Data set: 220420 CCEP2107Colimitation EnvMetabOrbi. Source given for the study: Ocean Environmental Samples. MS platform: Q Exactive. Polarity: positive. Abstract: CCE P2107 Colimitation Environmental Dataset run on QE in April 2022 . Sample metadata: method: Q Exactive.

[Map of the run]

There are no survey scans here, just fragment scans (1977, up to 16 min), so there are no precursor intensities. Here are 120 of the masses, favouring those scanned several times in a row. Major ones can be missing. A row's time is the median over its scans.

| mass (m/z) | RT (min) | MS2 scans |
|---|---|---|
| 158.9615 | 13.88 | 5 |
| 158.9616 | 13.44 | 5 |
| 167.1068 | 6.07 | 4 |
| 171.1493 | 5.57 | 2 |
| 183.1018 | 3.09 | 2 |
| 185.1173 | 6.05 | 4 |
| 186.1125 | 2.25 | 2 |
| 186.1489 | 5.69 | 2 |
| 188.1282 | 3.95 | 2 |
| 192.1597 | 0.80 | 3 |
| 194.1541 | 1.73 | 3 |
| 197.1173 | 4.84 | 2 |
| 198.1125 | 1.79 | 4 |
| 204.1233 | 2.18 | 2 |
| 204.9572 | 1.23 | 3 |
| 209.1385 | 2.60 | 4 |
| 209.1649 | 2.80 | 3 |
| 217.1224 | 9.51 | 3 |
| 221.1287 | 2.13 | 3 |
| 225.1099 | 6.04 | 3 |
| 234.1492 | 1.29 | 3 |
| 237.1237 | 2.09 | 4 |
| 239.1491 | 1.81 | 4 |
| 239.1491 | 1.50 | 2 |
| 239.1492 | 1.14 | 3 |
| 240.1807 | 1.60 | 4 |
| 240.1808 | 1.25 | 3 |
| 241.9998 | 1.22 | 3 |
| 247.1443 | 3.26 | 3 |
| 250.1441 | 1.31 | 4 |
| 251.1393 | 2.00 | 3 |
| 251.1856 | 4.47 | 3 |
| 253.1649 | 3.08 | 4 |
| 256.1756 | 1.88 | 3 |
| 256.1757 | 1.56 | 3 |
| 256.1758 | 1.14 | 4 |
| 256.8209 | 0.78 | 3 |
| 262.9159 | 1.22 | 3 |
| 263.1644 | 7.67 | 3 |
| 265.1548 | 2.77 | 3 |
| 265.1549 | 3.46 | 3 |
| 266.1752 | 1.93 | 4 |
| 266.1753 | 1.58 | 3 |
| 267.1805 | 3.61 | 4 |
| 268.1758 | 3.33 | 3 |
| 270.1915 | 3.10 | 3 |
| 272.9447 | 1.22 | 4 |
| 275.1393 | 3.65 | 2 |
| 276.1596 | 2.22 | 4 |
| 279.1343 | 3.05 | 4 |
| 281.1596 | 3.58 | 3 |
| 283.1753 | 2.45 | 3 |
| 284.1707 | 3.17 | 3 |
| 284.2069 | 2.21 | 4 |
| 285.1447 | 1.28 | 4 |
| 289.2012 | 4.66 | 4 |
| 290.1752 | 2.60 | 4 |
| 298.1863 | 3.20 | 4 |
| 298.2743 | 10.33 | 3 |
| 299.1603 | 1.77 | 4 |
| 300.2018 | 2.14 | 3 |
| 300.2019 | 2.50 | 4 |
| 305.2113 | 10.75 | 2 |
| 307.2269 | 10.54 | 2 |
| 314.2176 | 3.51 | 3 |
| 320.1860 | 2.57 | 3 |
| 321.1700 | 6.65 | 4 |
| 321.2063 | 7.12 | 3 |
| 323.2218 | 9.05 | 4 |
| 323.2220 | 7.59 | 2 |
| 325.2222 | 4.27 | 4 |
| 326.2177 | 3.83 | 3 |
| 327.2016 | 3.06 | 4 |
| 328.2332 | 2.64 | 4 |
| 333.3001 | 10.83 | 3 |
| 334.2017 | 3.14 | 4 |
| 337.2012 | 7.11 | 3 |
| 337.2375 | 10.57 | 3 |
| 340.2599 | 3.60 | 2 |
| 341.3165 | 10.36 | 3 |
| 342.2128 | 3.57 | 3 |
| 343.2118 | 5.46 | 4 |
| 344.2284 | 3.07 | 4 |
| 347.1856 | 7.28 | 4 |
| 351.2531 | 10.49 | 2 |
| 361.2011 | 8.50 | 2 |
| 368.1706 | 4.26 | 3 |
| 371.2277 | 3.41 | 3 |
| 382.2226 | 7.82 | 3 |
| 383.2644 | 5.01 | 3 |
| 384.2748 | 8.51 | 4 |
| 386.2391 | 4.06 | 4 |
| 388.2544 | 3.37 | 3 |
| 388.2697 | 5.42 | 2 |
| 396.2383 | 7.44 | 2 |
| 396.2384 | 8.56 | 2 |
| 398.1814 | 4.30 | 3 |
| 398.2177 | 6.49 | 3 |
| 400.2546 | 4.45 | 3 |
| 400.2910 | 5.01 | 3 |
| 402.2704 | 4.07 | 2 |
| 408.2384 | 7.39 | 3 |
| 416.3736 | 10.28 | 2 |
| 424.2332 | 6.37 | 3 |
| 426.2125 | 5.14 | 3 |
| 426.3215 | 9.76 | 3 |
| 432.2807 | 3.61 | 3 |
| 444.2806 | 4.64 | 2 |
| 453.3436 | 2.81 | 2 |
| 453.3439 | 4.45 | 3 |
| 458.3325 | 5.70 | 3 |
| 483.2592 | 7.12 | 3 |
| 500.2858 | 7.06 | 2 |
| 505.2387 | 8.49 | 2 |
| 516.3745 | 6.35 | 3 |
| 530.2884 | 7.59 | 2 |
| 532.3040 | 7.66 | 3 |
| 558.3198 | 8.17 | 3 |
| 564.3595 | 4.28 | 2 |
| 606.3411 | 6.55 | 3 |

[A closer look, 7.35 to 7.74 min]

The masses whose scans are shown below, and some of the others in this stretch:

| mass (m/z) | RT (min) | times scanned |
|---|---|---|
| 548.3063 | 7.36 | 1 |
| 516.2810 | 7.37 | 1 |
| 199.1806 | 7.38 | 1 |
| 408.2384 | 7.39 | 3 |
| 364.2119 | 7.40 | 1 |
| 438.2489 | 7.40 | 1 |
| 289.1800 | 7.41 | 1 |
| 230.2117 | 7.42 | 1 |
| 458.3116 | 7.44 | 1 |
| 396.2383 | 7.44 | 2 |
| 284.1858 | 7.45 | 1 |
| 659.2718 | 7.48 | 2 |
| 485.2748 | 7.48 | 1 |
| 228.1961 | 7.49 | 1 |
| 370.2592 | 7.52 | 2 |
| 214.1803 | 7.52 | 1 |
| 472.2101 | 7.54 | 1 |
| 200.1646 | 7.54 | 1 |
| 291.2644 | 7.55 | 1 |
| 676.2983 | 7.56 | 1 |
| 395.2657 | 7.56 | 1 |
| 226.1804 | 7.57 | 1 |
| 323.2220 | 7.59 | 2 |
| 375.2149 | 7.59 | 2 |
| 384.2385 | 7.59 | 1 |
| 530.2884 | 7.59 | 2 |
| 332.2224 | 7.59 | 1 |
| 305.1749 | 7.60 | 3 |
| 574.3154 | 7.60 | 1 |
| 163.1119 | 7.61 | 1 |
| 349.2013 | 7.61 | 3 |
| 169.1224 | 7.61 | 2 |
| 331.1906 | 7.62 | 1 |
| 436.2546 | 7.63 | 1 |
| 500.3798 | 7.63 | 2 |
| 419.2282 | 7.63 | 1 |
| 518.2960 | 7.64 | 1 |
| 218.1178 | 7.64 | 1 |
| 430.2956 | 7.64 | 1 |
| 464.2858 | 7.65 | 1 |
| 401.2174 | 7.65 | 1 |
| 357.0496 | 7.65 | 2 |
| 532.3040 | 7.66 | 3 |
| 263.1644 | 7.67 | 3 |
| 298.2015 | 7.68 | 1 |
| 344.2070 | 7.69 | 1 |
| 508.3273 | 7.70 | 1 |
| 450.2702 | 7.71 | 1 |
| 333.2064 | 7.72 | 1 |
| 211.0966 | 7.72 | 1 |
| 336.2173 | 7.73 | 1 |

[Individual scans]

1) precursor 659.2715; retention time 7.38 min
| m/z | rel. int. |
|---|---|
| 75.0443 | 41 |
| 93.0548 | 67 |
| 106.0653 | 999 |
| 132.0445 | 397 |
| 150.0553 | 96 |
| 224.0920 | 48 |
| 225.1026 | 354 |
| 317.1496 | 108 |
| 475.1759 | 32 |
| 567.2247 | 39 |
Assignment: Ion C35H39N4O9+, likely [M+H]+ of C35H38N4O9; structure open. Estimated probability 0.92.
Peak assignments: 75.0443: C3H7O2+; 93.0548: C3H9O3+; 106.0653: C7H8N+; 132.0445: C8H6NO+; 150.0553: C8H8NO2+; 224.0920: C11H14NO4+; 225.1026: C14H13N2O+; 317.1496: C17H21N2O4+
Candidates for C35H38N4O9 [M+H]+, with the chance of each: O=C(Nc1ccc(Cc2ccc(NC(=O)OCC(O)CO)cc2)cc1)Nc1ccc(Cc2ccc(NC(=O)OCC(O)CO)cc2)cc1 (in silico), p=0.20; none of these, p=0.80

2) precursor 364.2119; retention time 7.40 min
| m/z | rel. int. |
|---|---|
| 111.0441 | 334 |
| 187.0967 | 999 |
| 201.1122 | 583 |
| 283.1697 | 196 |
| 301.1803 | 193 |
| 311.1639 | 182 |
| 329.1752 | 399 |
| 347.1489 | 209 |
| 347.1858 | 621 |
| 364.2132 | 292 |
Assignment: Ion C20H30NO5+, likely [M+NH4]+ of C20H26O5; structure open. Estimated probability 0.96.
Peak assignments: 111.0441: C6H7O2+; 187.0967: C9H15O4+; 201.1122: C10H17O4+; 283.1697: C19H23O2+; 301.1803: C19H25O3+ (loss of CH5NO2); 311.1639: C20H23O3+ (loss of 2 H2O + NH3); 329.1752: C20H25O4+ (loss of H2O + NH3); 347.1858: C20H27O5+ (loss of NH3); 364.2132: C20H30NO5+ precursor

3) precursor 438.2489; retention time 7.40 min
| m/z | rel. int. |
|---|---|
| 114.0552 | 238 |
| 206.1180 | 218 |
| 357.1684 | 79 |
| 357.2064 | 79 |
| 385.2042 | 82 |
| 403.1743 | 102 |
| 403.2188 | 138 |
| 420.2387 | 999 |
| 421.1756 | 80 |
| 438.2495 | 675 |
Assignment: Ion formula probably C23H36NO7+. Estimated probability 0.75.
Peak assignments: 114.0552: C5H8NO2+; 206.1180: C12H16NO2+; 357.2064: C22H29O4+; 420.2387: C23H34NO6+ (loss of H2O); 438.2495: C23H36NO7+ precursor

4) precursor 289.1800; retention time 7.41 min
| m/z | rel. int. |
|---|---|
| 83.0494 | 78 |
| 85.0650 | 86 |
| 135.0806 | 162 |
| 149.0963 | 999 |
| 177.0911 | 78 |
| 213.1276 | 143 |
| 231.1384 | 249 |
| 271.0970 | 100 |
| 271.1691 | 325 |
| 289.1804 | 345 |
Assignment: The ion is C18H25O3+. Estimated probability 1.00.
Peak assignments: 83.0494: C5H7O+; 85.0650: C5H9O+; 135.0806: C9H11O+; 149.0963: C10H13O+; 177.0911: C11H13O2+; 213.1276: C15H17O+ (loss of C3H8O2); 231.1384: C15H19O2+ (loss of C3H6O); 271.1691: C18H23O2+ (loss of H2O); 289.1804: C18H25O3+ precursor

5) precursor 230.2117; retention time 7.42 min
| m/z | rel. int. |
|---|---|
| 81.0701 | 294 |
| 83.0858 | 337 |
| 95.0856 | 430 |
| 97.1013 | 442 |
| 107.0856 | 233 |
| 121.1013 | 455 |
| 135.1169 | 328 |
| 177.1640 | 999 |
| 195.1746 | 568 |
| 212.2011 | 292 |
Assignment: The ion is C13H28NO2+. Estimated probability 0.99.
Peak assignments: 81.0701: C6H9+; 83.0858: C6H11+; 95.0856: C7H11+; 97.1013: C7H13+; 107.0856: C8H11+; 121.1013: C9H13+; 135.1169: C10H15+; 177.1640: C13H21+ (loss of 2 H2O + NH3); 195.1746: C13H23O+ (loss of H2O + NH3); 212.2011: C13H26NO+ (loss of H2O)

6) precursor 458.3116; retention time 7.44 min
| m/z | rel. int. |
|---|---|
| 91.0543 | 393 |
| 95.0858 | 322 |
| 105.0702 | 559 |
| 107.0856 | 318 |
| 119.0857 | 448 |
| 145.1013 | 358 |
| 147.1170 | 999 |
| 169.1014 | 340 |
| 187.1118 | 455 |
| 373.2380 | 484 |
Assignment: Ion formula probably C24H44NO7+. Estimated probability 0.69.
Peak assignments: 91.0543: C7H7+; 95.0858: C7H11+; 105.0702: C8H9+; 107.0856: C8H11+; 119.0857: C9H11+; 145.1013: C11H13+; 147.1170: C11H15+; 169.1014: C13H13+; 187.1118: C13H15O+; 373.2380: C23H33O4+

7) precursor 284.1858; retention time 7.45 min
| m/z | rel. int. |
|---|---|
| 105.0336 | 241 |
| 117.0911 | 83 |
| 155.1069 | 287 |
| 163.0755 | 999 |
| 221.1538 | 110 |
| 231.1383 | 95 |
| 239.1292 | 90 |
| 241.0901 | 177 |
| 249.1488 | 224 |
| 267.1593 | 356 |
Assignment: Ion C15H26NO4+, likely [M+NH4]+ of C15H22O4; structure open. Estimated probability 0.93.
Peak assignments: 105.0336: C7H5O+; 117.0911: C6H13O2+; 155.1069: C9H15O2+; 221.1538: C14H21O2+ (loss of CH5NO2); 231.1383: C15H19O2+ (loss of 2 H2O + NH3); 249.1488: C15H21O3+ (loss of H2O + NH3); 267.1593: C15H23O4+ (loss of NH3)

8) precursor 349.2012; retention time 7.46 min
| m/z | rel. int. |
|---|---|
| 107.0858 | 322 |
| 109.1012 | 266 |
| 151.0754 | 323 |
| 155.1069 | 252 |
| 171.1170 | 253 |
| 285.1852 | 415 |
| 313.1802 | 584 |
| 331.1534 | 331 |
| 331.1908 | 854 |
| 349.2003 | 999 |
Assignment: Ion C20H29O5+, likely [M+H]+ of C20H28O5; structure open. Estimated probability 0.87.
Peak assignments: 107.0858: C8H11+; 109.1012: C8H13+; 151.0754: C9H11O2+; 155.1069: C9H15O2+; 171.1170: C13H15+; 285.1852: C19H25O2+ (loss of CH2O2 + H2O); 313.1802: C20H25O3+ (loss of 2 H2O); 331.1908: C20H27O4+ (loss of H2O); 349.2003: C20H29O5+ precursor

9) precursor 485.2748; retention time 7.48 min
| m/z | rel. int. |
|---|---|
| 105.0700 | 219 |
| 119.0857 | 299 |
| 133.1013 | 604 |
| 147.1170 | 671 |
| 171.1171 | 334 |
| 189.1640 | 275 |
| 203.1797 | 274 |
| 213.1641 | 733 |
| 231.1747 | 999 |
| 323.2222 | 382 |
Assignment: A weak lead: MGMG 16:4, C25H40O9, [M+H]+. Estimated probability 0.59.
Peak assignments: 105.0700: C8H9+; 119.0857: C9H11+; 133.1013: C10H13+; 147.1170: C11H15+; 171.1171: C13H15+; 189.1640: C14H21+; 203.1797: C15H23+; 213.1641: C16H21+; 231.1747: C16H23O+; 323.2222: C19H31O4+

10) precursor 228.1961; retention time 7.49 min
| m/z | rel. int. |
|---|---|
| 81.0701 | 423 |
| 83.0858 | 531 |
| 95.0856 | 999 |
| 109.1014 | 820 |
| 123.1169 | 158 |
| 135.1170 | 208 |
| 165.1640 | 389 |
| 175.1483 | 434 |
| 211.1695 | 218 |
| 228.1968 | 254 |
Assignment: The ion is C13H26NO2+. Estimated probability 1.00.
Peak assignments: 81.0701: C6H9+; 83.0858: C6H11+; 95.0856: C7H11+; 109.1014: C8H13+; 123.1169: C9H15+; 135.1170: C10H15+; 165.1640: C12H21+ (loss of CH5NO2); 175.1483: C13H19+ (loss of 2 H2O + NH3); 211.1695: C13H23O2+ (loss of NH3); 228.1968: C13H26NO2+ precursor

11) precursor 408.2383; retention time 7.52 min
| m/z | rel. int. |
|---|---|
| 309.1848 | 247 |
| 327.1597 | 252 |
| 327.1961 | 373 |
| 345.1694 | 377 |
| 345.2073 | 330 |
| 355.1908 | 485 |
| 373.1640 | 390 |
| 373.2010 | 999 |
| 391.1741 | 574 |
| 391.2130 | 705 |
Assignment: Ion C22H34NO6+, likely [M+NH4]+ of C22H30O6; structure open. Estimated probability 0.92.
Peak assignments: 309.1848: C21H25O2+; 327.1597: C20H23O4+; 327.1961: C21H27O3+; 345.1694: C20H25O5+; 345.2073: C21H29O4+ (loss of CH5NO2); 355.1908: C22H27O4+ (loss of 2 H2O + NH3); 373.2010: C22H29O5+ (loss of H2O + NH3); 391.2130: C22H31O6+ (loss of NH3)

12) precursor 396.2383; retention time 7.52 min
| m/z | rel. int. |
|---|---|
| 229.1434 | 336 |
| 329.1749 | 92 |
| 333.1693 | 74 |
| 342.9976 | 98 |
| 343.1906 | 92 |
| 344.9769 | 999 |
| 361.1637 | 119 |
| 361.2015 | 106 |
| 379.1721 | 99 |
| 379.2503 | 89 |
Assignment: Ion formula probably C21H34NO6+. Some main peaks are unassigned, so the spectrum may be mixed.

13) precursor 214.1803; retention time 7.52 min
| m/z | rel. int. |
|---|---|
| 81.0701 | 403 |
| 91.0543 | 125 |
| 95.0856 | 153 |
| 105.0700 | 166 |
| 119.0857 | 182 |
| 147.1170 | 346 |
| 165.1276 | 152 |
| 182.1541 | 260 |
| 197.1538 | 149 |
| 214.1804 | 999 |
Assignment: The ion is C12H24NO2+. Estimated probability 1.00.
Peak assignments: 81.0701: C6H9+; 91.0543: C7H7+; 95.0856: C7H11+; 105.0700: C8H9+; 119.0857: C9H11+; 147.1170: C11H15+; 165.1276: C11H17O+; 182.1541: C11H20NO+ (loss of CH4O); 197.1538: C12H21O2+ (loss of NH3); 214.1804: C12H24NO2+ precursor

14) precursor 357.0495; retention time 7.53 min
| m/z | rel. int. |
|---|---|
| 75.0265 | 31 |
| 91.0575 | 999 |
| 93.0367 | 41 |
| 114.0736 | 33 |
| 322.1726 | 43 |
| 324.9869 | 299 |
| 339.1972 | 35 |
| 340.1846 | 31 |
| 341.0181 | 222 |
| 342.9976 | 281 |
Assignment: Formula candidates: C15H18ClN2O2S2+ 0.13.

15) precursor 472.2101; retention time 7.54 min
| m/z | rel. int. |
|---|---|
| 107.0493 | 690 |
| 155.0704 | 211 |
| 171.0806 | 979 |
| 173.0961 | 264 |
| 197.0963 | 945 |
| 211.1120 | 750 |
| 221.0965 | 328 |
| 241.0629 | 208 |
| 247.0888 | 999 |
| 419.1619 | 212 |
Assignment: Ion formula probably C23H35ClNO7+. Estimated probability 0.65.
Peak assignments: 107.0493: C7H7O+; 155.0704: C8H11O3+; 171.0806: C12H11O+; 173.0961: C12H13O+; 197.0963: C14H13O+; 211.1120: C15H15O+; 221.0965: C16H13O+; 241.0629: C12H14ClO3+; 247.0888: C15H16ClO+; 419.1619: C23H28ClO5+ (loss of 2 H2O + NH3)

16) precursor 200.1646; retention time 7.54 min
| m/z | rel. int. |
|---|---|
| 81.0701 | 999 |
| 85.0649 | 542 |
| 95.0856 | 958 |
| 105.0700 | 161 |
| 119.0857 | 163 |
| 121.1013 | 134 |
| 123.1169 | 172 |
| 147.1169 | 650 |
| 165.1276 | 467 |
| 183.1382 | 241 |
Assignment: The ion is C11H22NO2+. Estimated probability 0.96.
Peak assignments: 81.0701: C6H9+; 85.0649: C5H9O+; 95.0856: C7H11+; 105.0700: C8H9+; 119.0857: C9H11+; 121.1013: C9H13+; 123.1169: C9H15+ (loss of C2H7NO2); 147.1169: C11H15+ (loss of 2 H2O + NH3); 165.1276: C11H17O+ (loss of H2O + NH3); 183.1382: C11H19O2+ (loss of NH3)

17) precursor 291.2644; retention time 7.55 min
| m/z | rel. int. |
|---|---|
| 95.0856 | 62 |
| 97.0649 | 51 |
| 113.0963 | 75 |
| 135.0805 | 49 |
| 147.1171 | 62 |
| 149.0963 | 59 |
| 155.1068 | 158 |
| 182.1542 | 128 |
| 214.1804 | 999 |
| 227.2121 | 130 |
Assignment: Low-mass fragments fit 113.0963 C7H13O+. Formula candidates: C15H35N2O3+ 0.13.

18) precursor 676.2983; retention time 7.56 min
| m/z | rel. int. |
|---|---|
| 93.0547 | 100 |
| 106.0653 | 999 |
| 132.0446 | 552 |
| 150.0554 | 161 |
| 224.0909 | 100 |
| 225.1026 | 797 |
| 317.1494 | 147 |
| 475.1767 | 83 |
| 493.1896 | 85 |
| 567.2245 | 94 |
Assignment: Comes out with scan 1, and together they fit one molecule, C35H38N4O9, as [M+H]+ there and [M+NH4]+ here. That would make the ion C35H42N5O9+.
Peak assignments: 93.0547: C3H9O3+; 106.0653: C7H8N+; 132.0446: C8H6NO+; 150.0554: C8H8NO2+; 224.0909: C9H12N4O3+•; 225.1026: C14H13N2O+; 317.1494: C17H21N2O4+; 475.1767: C28H27O7+; 567.2245: C32H31N4O6+
Candidates for C35H38N4O9 [M+NH4]+, with the chance of each: O=C(Nc1ccc(Cc2ccc(NC(=O)OCC(O)CO)cc2)cc1)Nc1ccc(Cc2ccc(NC(=O)OCC(O)CO)cc2)cc1 (in silico), p=0.20; none of these, p=0.80

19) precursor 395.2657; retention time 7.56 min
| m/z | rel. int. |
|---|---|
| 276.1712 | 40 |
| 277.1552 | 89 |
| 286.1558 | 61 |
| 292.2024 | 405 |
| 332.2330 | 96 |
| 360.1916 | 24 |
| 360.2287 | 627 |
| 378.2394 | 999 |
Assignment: The ion is C20H35N4O4+. Estimated probability 1.00. Likely class: Benzene and substituted derivatives.
Peak assignments: 276.1712: C15H22N3O2+; 277.1552: C15H21N2O3+; 292.2024: C16H26N3O2+; 332.2330: C19H30N3O2+ (loss of CH5NO2); 360.2287: C20H30N3O3+ (loss of H2O + NH3); 378.2394: C20H32N3O4+ (loss of NH3)

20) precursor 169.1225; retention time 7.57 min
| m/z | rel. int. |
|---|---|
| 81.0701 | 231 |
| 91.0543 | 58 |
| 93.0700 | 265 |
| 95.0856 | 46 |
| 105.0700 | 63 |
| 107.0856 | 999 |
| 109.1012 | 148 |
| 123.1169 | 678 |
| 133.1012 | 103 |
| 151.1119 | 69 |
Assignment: Ion C10H17O2+, likely [M+H]+ of C10H16O2; structure open. Estimated probability 0.95.
Peak assignments: 81.0701: C6H9+ (loss of C4H8O2); 91.0543: C7H7+; 93.0700: C7H9+ (loss of C3H8O2); 95.0856: C7H11+ (loss of C3H6O2); 105.0700: C8H9+; 107.0856: C8H11+ (loss of C2H6O2); 109.1012: C8H13+ (loss of C2H4O2); 123.1169: C9H15+ (loss of CH2O2); 133.1012: C10H13+ (loss of 2 H2O); 151.1119: C10H15O+ (loss of H2O)

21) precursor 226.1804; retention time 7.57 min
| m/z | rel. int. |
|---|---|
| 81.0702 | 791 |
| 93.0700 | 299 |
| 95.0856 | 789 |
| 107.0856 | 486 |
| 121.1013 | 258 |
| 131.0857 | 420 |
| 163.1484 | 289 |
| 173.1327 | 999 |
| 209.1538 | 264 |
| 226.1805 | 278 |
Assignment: The ion is C13H24NO2+. Estimated probability 1.00.
Peak assignments: 81.0702: C6H9+; 93.0700: C7H9+; 95.0856: C7H11+; 107.0856: C8H11+; 121.1013: C9H13+; 131.0857: C10H11+; 163.1484: C12H19+ (loss of CH5NO2); 173.1327: C13H17+ (loss of 2 H2O + NH3); 209.1538: C13H21O2+ (loss of NH3); 226.1805: C13H24NO2+ precursor

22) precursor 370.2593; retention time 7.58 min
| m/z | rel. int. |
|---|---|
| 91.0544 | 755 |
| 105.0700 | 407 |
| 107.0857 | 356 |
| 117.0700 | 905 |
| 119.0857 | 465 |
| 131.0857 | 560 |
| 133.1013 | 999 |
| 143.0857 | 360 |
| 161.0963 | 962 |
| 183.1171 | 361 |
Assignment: The ion is C20H36NO5+. Estimated probability 1.00.
Peak assignments: 91.0544: C7H7+; 105.0700: C8H9+; 107.0857: C8H11+; 117.0700: C9H9+; 119.0857: C9H11+; 131.0857: C10H11+; 133.1013: C10H13+; 143.0857: C11H11+; 161.0963: C11H13O+; 183.1171: C14H15+

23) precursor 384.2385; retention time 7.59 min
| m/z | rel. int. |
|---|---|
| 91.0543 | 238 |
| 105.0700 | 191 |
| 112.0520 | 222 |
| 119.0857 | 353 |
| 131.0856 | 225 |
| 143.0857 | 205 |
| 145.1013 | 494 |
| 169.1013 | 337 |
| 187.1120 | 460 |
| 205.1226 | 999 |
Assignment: Ion formula probably C20H34NO6+. Estimated probability 0.86.
Peak assignments: 91.0543: C7H7+; 105.0700: C8H9+; 119.0857: C9H11+; 131.0856: C10H11+; 143.0857: C11H11+; 145.1013: C11H13+; 169.1013: C13H13+; 187.1120: C13H15O+; 205.1226: C13H17O2+

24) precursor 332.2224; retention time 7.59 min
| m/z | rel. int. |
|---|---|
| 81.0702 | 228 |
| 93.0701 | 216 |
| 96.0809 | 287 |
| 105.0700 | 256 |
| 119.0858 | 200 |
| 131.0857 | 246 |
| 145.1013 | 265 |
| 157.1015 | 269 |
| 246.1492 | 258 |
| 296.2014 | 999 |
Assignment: The ion is C20H30NO3+. Estimated probability 1.00.
Peak assignments: 81.0702: C6H9+; 93.0701: C7H9+; 96.0809: C6H10N+; 105.0700: C8H9+; 119.0858: C9H11+; 131.0857: C10H11+; 145.1013: C11H13+; 157.1015: C12H13+; 246.1492: C15H20NO2+ (loss of C5H10O); 296.2014: C20H26NO+ (loss of 2 H2O)

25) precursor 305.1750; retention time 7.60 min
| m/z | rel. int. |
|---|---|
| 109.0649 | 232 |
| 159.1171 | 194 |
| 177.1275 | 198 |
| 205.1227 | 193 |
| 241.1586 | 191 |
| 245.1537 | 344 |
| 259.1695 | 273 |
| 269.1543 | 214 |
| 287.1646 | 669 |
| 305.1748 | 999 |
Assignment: Level 3: related to the [M+H]+ ion of parthenolide, C=C1C(=O)OC2C1CCC(C)=CCCC1(C)OC21, with +C3H4O (+56.0262 Da). Formula C18H24O4, [M+H]+. The scaffold is a hypothesis.
Peak assignments: 109.0649: C7H9O+; 159.1171: C12H15+; 177.1275: C12H17O+; 241.1586: C17H21O+ (loss of CH2O2 + H2O); 245.1537: C16H21O2+ (loss of C2H4O2); 259.1695: C17H23O2+ (loss of CH2O2); 269.1543: C18H21O2+ (loss of 2 H2O); 287.1646: C18H23O3+ (loss of H2O); 305.1748: C18H25O4+ precursor

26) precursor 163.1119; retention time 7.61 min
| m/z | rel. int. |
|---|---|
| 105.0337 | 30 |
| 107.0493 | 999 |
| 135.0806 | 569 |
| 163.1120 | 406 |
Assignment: The ion is C11H15O+. Estimated probability 1.00.
Peak assignments: 107.0493: C7H7O+ (loss of C4H8); 135.0806: C9H11O+ (loss of C2H4); 163.1120: C11H15O+ precursor
Candidates for C11H16O2 [M+H-H2O]+, with the chance of each: 1-(4-ethoxyphenyl)propan-1-ol, CCOc1ccc(C(O)CC)cc1, p=0.18; none of these, p=0.82

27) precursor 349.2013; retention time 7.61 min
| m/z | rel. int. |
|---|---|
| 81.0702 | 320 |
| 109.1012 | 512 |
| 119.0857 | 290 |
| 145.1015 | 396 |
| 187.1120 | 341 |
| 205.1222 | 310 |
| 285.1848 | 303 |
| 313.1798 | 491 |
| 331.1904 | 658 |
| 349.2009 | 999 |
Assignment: The ion is C20H29O5+. Estimated probability 0.99.
Peak assignments: 81.0702: C6H9+; 109.1012: C8H13+; 119.0857: C9H11+; 145.1015: C11H13+; 187.1120: C13H15O+; 205.1222: C13H17O2+; 285.1848: C19H25O2+ (loss of CH2O2 + H2O); 313.1798: C20H25O3+ (loss of 2 H2O); 331.1904: C20H27O4+ (loss of H2O); 349.2009: C20H29O5+ precursor

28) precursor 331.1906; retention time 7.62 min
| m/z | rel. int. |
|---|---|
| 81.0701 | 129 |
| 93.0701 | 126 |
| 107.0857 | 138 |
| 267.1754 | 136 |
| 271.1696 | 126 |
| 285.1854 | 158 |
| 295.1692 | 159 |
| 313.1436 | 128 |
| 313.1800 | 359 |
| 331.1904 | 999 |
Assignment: The ion is C20H27O4+. Estimated probability 1.00.
Peak assignments: 81.0701: C6H9+; 93.0701: C7H9+; 107.0857: C8H11+; 267.1754: C19H23O+ (loss of CH2O2 + H2O); 271.1696: C18H23O2+ (loss of C2H4O2); 285.1854: C19H25O2+ (loss of CH2O2); 295.1692: C20H23O2+ (loss of 2 H2O); 313.1800: C20H25O3+ (loss of H2O); 331.1904: C20H27O4+ precursor

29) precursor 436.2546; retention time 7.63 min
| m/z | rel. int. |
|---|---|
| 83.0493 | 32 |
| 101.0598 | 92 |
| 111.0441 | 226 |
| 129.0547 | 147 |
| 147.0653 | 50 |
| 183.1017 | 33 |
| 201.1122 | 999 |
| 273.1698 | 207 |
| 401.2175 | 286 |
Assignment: [M+NH4]+ of C20H34O9; probably (AA-BD)2 linear, O=C(O)CCCCC(=O)OCCCCOC(=O)CCCCC(=O)OCCCCO or a near isomer. Estimated probability 0.72.
Peak assignments: 101.0598: C5H9O2+; 111.0441: C6H7O2+; 129.0547: C6H9O3+; 147.0653: C6H11O4+; 201.1122: C10H17O4+; 273.1698: C14H25O5+; 401.2175: C20H33O8+ (loss of H2O + NH3)
Candidates for C20H34O9 [M+NH4]+, with the chance of each: (AA-BD)2 linear, O=C(O)CCCCC(=O)OCCCCOC(=O)CCCCC(=O)OCCCCO, p=0.11; O=C(O)CCCCC(=O)OCCCCOCCCCOC(=O)CCCCC(=O)O (in silico), p=0.03; none of these, p=0.86

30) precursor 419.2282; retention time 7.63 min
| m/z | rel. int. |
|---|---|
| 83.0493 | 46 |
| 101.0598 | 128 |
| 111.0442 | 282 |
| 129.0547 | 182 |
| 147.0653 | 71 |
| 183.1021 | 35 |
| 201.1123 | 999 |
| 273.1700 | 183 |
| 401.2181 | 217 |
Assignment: Elutes with scan 29, and together they fit one molecule, C20H34O9, as [M+NH4]+ there and [M+H]+ here. Tentative: (AA-BD)2 linear (C20H34O9, [M+H]+), O=C(O)CCCCC(=O)OCCCCOC(=O)CCCCC(=O)OCCCCO, or a close isomer.
Peak assignments: 83.0493: C5H7O+; 101.0598: C5H9O2+; 111.0442: C6H7O2+; 129.0547: C6H9O3+; 147.0653: C6H11O4+; 183.1021: C10H15O3+; 201.1123: C10H17O4+; 401.2181: C20H33O8+ (loss of H2O)

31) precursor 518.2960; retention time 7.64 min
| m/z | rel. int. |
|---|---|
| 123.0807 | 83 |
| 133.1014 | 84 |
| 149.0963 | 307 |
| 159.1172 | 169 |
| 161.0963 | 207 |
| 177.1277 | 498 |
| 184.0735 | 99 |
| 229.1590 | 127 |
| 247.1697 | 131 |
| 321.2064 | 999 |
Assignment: Ion formula probably C25H44NO10+. Estimated probability 0.87.
Peak assignments: 123.0807: C8H11O+; 133.1014: C10H13+; 149.0963: C10H13O+; 159.1172: C12H15+; 161.0963: C11H13O+; 177.1277: C12H17O+; 229.1590: C16H21O+; 247.1697: C16H23O2+; 321.2064: C19H29O4+

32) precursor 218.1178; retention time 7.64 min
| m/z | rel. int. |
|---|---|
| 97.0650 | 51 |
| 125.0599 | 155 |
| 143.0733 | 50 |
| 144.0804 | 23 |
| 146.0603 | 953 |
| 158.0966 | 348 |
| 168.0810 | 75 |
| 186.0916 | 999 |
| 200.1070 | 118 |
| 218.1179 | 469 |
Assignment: Ion C13H16NO2+, likely [M+H]+ of C13H15NO2; structure open. Estimated probability 0.77.
Peak assignments: 97.0650: C6H9O+; 125.0599: C7H9O2+ (loss of C6H7N); 146.0603: C9H8NO+ (loss of C4H8O); 158.0966: C11H12N+ (loss of C2H4O2); 168.0810: C12H10N+; 186.0916: C12H12NO+ (loss of CH4O); 200.1070: C13H14NO+ (loss of H2O); 218.1179: C13H16NO2+ precursor

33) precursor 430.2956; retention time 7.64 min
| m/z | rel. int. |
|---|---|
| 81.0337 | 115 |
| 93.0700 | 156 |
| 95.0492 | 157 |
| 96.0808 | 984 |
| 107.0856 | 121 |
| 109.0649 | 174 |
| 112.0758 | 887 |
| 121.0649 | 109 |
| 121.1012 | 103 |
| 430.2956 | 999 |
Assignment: The ion is C26H40NO4+. Estimated probability 1.00.
Peak assignments: 81.0337: C5H5O+; 93.0700: C7H9+; 95.0492: C6H7O+; 96.0808: C6H10N+; 107.0856: C8H11+; 109.0649: C7H9O+; 112.0758: C6H10NO+; 121.0649: C8H9O+; 121.1012: C9H13+; 430.2956: C26H40NO4+ precursor

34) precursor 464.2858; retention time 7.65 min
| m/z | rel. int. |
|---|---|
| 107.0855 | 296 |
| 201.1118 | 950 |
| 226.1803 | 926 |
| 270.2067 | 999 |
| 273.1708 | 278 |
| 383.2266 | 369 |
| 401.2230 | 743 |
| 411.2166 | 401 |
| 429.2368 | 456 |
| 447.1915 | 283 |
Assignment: Ion formula probably C22H42NO9+. This scan alone may not settle the call. Estimated probability 0.89.
Peak assignments: 107.0855: C8H11+; 201.1118: C10H17O4+; 226.1803: C13H24NO2+; 270.2067: C15H28NO3+; 273.1708: C14H25O5+

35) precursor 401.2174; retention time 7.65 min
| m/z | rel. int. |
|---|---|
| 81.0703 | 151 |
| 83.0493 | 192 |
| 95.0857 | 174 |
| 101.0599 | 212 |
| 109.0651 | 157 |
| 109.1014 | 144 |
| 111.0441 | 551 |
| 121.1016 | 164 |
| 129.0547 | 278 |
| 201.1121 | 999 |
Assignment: Comes out with scan 29, and together they fit one molecule, C20H34O9, as [M+NH4]+ there and [M+H-H2O]+ here. That would make the ion C20H33O8+.
Peak assignments: 81.0703: C6H9+; 83.0493: C5H7O+; 95.0857: C7H11+; 101.0599: C5H9O2+; 109.0651: C7H9O+; 109.1014: C8H13+; 111.0441: C6H7O2+; 121.1016: C9H13+; 129.0547: C6H9O3+; 201.1121: C10H17O4+

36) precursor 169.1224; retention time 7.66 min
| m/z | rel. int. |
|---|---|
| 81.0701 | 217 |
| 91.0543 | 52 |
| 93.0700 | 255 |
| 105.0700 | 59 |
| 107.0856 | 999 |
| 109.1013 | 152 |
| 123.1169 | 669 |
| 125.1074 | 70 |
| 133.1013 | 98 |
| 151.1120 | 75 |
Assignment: Ion C10H17O2+, likely [M+H]+ of C10H16O2; structure open. Estimated probability 0.94.
Peak assignments: 81.0701: C6H9+ (loss of C4H8O2); 91.0543: C7H7+; 93.0700: C7H9+ (loss of C3H8O2); 105.0700: C8H9+; 107.0856: C8H11+ (loss of C2H6O2); 109.1013: C8H13+ (loss of C2H4O2); 123.1169: C9H15+ (loss of CH2O2); 133.1013: C10H13+ (loss of 2 H2O); 151.1120: C10H15O+ (loss of H2O)

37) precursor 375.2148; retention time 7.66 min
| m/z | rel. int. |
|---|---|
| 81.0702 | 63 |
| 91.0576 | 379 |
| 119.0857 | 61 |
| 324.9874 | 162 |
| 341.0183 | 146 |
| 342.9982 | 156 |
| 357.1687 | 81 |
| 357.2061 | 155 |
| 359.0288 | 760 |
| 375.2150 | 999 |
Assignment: Reads as siloxane background ion. Estimated probability 0.95.

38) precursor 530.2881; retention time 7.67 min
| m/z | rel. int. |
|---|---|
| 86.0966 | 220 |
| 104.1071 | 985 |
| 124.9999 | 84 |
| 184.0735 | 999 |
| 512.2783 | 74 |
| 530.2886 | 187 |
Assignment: Formula candidates: C26H45NO8P+ 0.88; C31H41NNaO5+ 0.08. If right, neutral C26H44NO8P, [M+H]+. Under C26H45NO8P+: fragment formulas: 512.2783 C26H43NO7P+, 184.0735 C5H15NO4P+, 124.9999 C2H6O4P+, 104.1071 C5H14NO+, 86.0966 C5H12N+.

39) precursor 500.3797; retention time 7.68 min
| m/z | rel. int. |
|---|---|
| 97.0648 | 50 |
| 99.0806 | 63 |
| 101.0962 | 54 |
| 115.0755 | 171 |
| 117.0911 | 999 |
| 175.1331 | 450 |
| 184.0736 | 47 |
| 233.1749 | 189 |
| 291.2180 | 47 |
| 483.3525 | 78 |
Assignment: [M+NH4]+ of C24H50O9, probably PPG (8), CC(O)COC(C)COC(C)COC(C)COC(C)COC(C)COC(C)COC(C)CO. Estimated probability 0.75.
Peak assignments: 97.0648: C6H9O+; 99.0806: C6H11O+; 101.0962: C6H13O+; 115.0755: C6H11O2+; 117.0911: C6H13O2+; 175.1331: C9H19O3+; 233.1749: C12H25O4+; 483.3525: C24H51O9+ (loss of NH3)
Candidates for C24H50O9 [M+NH4]+, with the chance of each: PPG (8), CC(O)COC(C)COC(C)COC(C)COC(C)COC(C)COC(C)COC(C)CO, p=0.75; OCCCOCCCOCCCOCCCOCCCOCCCOCCCOCCCO, p=0.05; CC(O)COC(C)COC(C)COC(C)COCC(C)OCC(C)OCC(C)OCC(C)O, p=0.04; none of these, p=0.16

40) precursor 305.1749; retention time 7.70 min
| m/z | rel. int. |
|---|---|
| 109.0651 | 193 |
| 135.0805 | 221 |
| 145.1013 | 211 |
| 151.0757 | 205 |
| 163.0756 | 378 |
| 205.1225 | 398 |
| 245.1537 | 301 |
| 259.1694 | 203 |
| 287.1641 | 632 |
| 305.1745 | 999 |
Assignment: The ion is C18H25O4+. Estimated probability 1.00.
Peak assignments: 109.0651: C7H9O+; 135.0805: C9H11O+; 145.1013: C11H13+; 151.0757: C9H11O2+; 163.0756: C10H11O2+; 205.1225: C13H17O2+; 245.1537: C16H21O2+ (loss of C2H4O2); 259.1694: C17H23O2+ (loss of CH2O2); 287.1641: C18H23O3+ (loss of H2O); 305.1745: C18H25O4+ precursor

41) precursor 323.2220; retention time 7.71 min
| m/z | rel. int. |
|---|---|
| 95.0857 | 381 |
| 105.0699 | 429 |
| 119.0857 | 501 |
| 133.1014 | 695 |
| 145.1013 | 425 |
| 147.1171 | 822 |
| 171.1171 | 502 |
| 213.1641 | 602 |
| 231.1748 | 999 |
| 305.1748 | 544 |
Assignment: The ion is C19H31O4+. Estimated probability 1.00.
Peak assignments: 95.0857: C7H11+; 105.0699: C8H9+; 119.0857: C9H11+; 133.1014: C10H13+; 145.1013: C11H13+; 147.1171: C11H15+; 171.1171: C13H15+; 213.1641: C16H21+; 231.1748: C16H23O+ (loss of C3H8O3)

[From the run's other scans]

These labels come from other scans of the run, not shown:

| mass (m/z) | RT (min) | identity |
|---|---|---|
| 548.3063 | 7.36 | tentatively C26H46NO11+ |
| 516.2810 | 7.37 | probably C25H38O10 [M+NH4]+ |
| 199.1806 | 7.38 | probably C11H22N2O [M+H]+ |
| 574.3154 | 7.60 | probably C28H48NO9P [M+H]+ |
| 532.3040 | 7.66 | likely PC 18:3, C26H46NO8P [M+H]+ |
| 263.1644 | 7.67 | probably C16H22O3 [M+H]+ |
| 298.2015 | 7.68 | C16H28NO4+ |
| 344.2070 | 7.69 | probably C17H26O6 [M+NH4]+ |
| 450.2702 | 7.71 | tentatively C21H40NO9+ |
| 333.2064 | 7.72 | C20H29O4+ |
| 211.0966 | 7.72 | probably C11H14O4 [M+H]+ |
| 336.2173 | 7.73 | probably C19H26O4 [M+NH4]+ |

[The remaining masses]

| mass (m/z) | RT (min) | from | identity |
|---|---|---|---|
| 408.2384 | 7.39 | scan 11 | probably C22H30O6 [M+NH4]+ |
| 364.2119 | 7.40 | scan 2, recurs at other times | probably C20H26O5 [M+NH4]+ (perhaps background, or a peak's tail) |
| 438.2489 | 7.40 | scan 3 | tentatively C23H36NO7+ |
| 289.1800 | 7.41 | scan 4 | C18H25O3+ |
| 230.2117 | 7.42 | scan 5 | C13H28NO2+ |
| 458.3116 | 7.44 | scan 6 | tentatively C24H44NO7+ |
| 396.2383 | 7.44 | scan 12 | tentatively C21H34NO6+ (the spectrum may be mixed) |
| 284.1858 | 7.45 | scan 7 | probably C15H22O4 [M+NH4]+ |
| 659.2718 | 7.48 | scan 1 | probably C35H38N4O9 [M+H]+ |
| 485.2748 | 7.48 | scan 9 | tentatively MGMG 16:4, C25H40O9 [M+H]+ |
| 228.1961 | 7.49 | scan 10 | C13H26NO2+ |
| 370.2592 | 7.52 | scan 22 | C20H36NO5+ |
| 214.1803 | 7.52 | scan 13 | C12H24NO2+ |
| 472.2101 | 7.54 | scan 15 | tentatively C23H35ClNO7+ |
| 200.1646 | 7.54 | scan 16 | C11H22NO2+ |
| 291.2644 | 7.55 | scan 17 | unknown |
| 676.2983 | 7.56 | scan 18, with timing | probably [M+NH4]+ of the molecule that gives 659.2718 (C35H38N4O9) |
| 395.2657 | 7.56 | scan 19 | C20H35N4O4+ |
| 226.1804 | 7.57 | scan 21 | C13H24NO2+ |
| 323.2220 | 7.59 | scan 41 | C19H31O4+ |
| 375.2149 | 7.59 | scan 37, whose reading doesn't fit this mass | unknown |
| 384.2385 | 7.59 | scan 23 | tentatively C20H34NO6+ |
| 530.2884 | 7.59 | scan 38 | unknown |
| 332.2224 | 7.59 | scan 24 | C20H30NO3+ |
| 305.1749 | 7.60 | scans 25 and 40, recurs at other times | probably C18H24O4 [M+H]+ (perhaps background, or a peak's tail) |
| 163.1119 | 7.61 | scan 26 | C11H15O+ |
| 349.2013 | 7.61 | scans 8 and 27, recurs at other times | probably C20H28O5 [M+H]+ (perhaps background, or a peak's tail) |
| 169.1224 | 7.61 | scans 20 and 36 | probably C10H16O2 [M+H]+ |
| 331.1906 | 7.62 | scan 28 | C20H27O4+ |
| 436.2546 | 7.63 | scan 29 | likely (AA-BD)2 linear or an isomer, C20H34O9 [M+NH4]+, usually a lab contaminant |
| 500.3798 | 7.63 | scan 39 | likely PPG (8), C24H50O9 [M+NH4]+, usually a lab contaminant |
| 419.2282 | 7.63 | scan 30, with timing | probably [M+H]+ of the molecule that gives 436.2546 (likely (AA-BD)2 linear or an isomer), usually a lab contaminant |
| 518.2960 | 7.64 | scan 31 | tentatively C25H44NO10+ |
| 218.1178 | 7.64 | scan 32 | probably C13H15NO2 [M+H]+ |
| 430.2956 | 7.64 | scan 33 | C26H40NO4+ |
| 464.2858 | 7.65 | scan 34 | tentatively C22H42NO9+ |
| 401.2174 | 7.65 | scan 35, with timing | probably [M+H-H2O]+ of the molecule that gives 436.2546 (likely (AA-BD)2 linear or an isomer), usually a lab contaminant |
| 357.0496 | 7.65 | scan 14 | unknown |
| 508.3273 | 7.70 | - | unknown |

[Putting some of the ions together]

- At 7.48 min, 2 masses probably come from one molecule, C35H38N4O9: 659.2718 [M+H]+ and 676.2983 [M+NH4]+.
- At 7.63 min, 3 masses probably come from one molecule, likely (AA-BD)2 linear or an isomer (C20H34O9), usually a lab contaminant: 436.2546 [M+NH4]+, 419.2282 [M+H]+ and 401.2174 [M+H-H2O]+.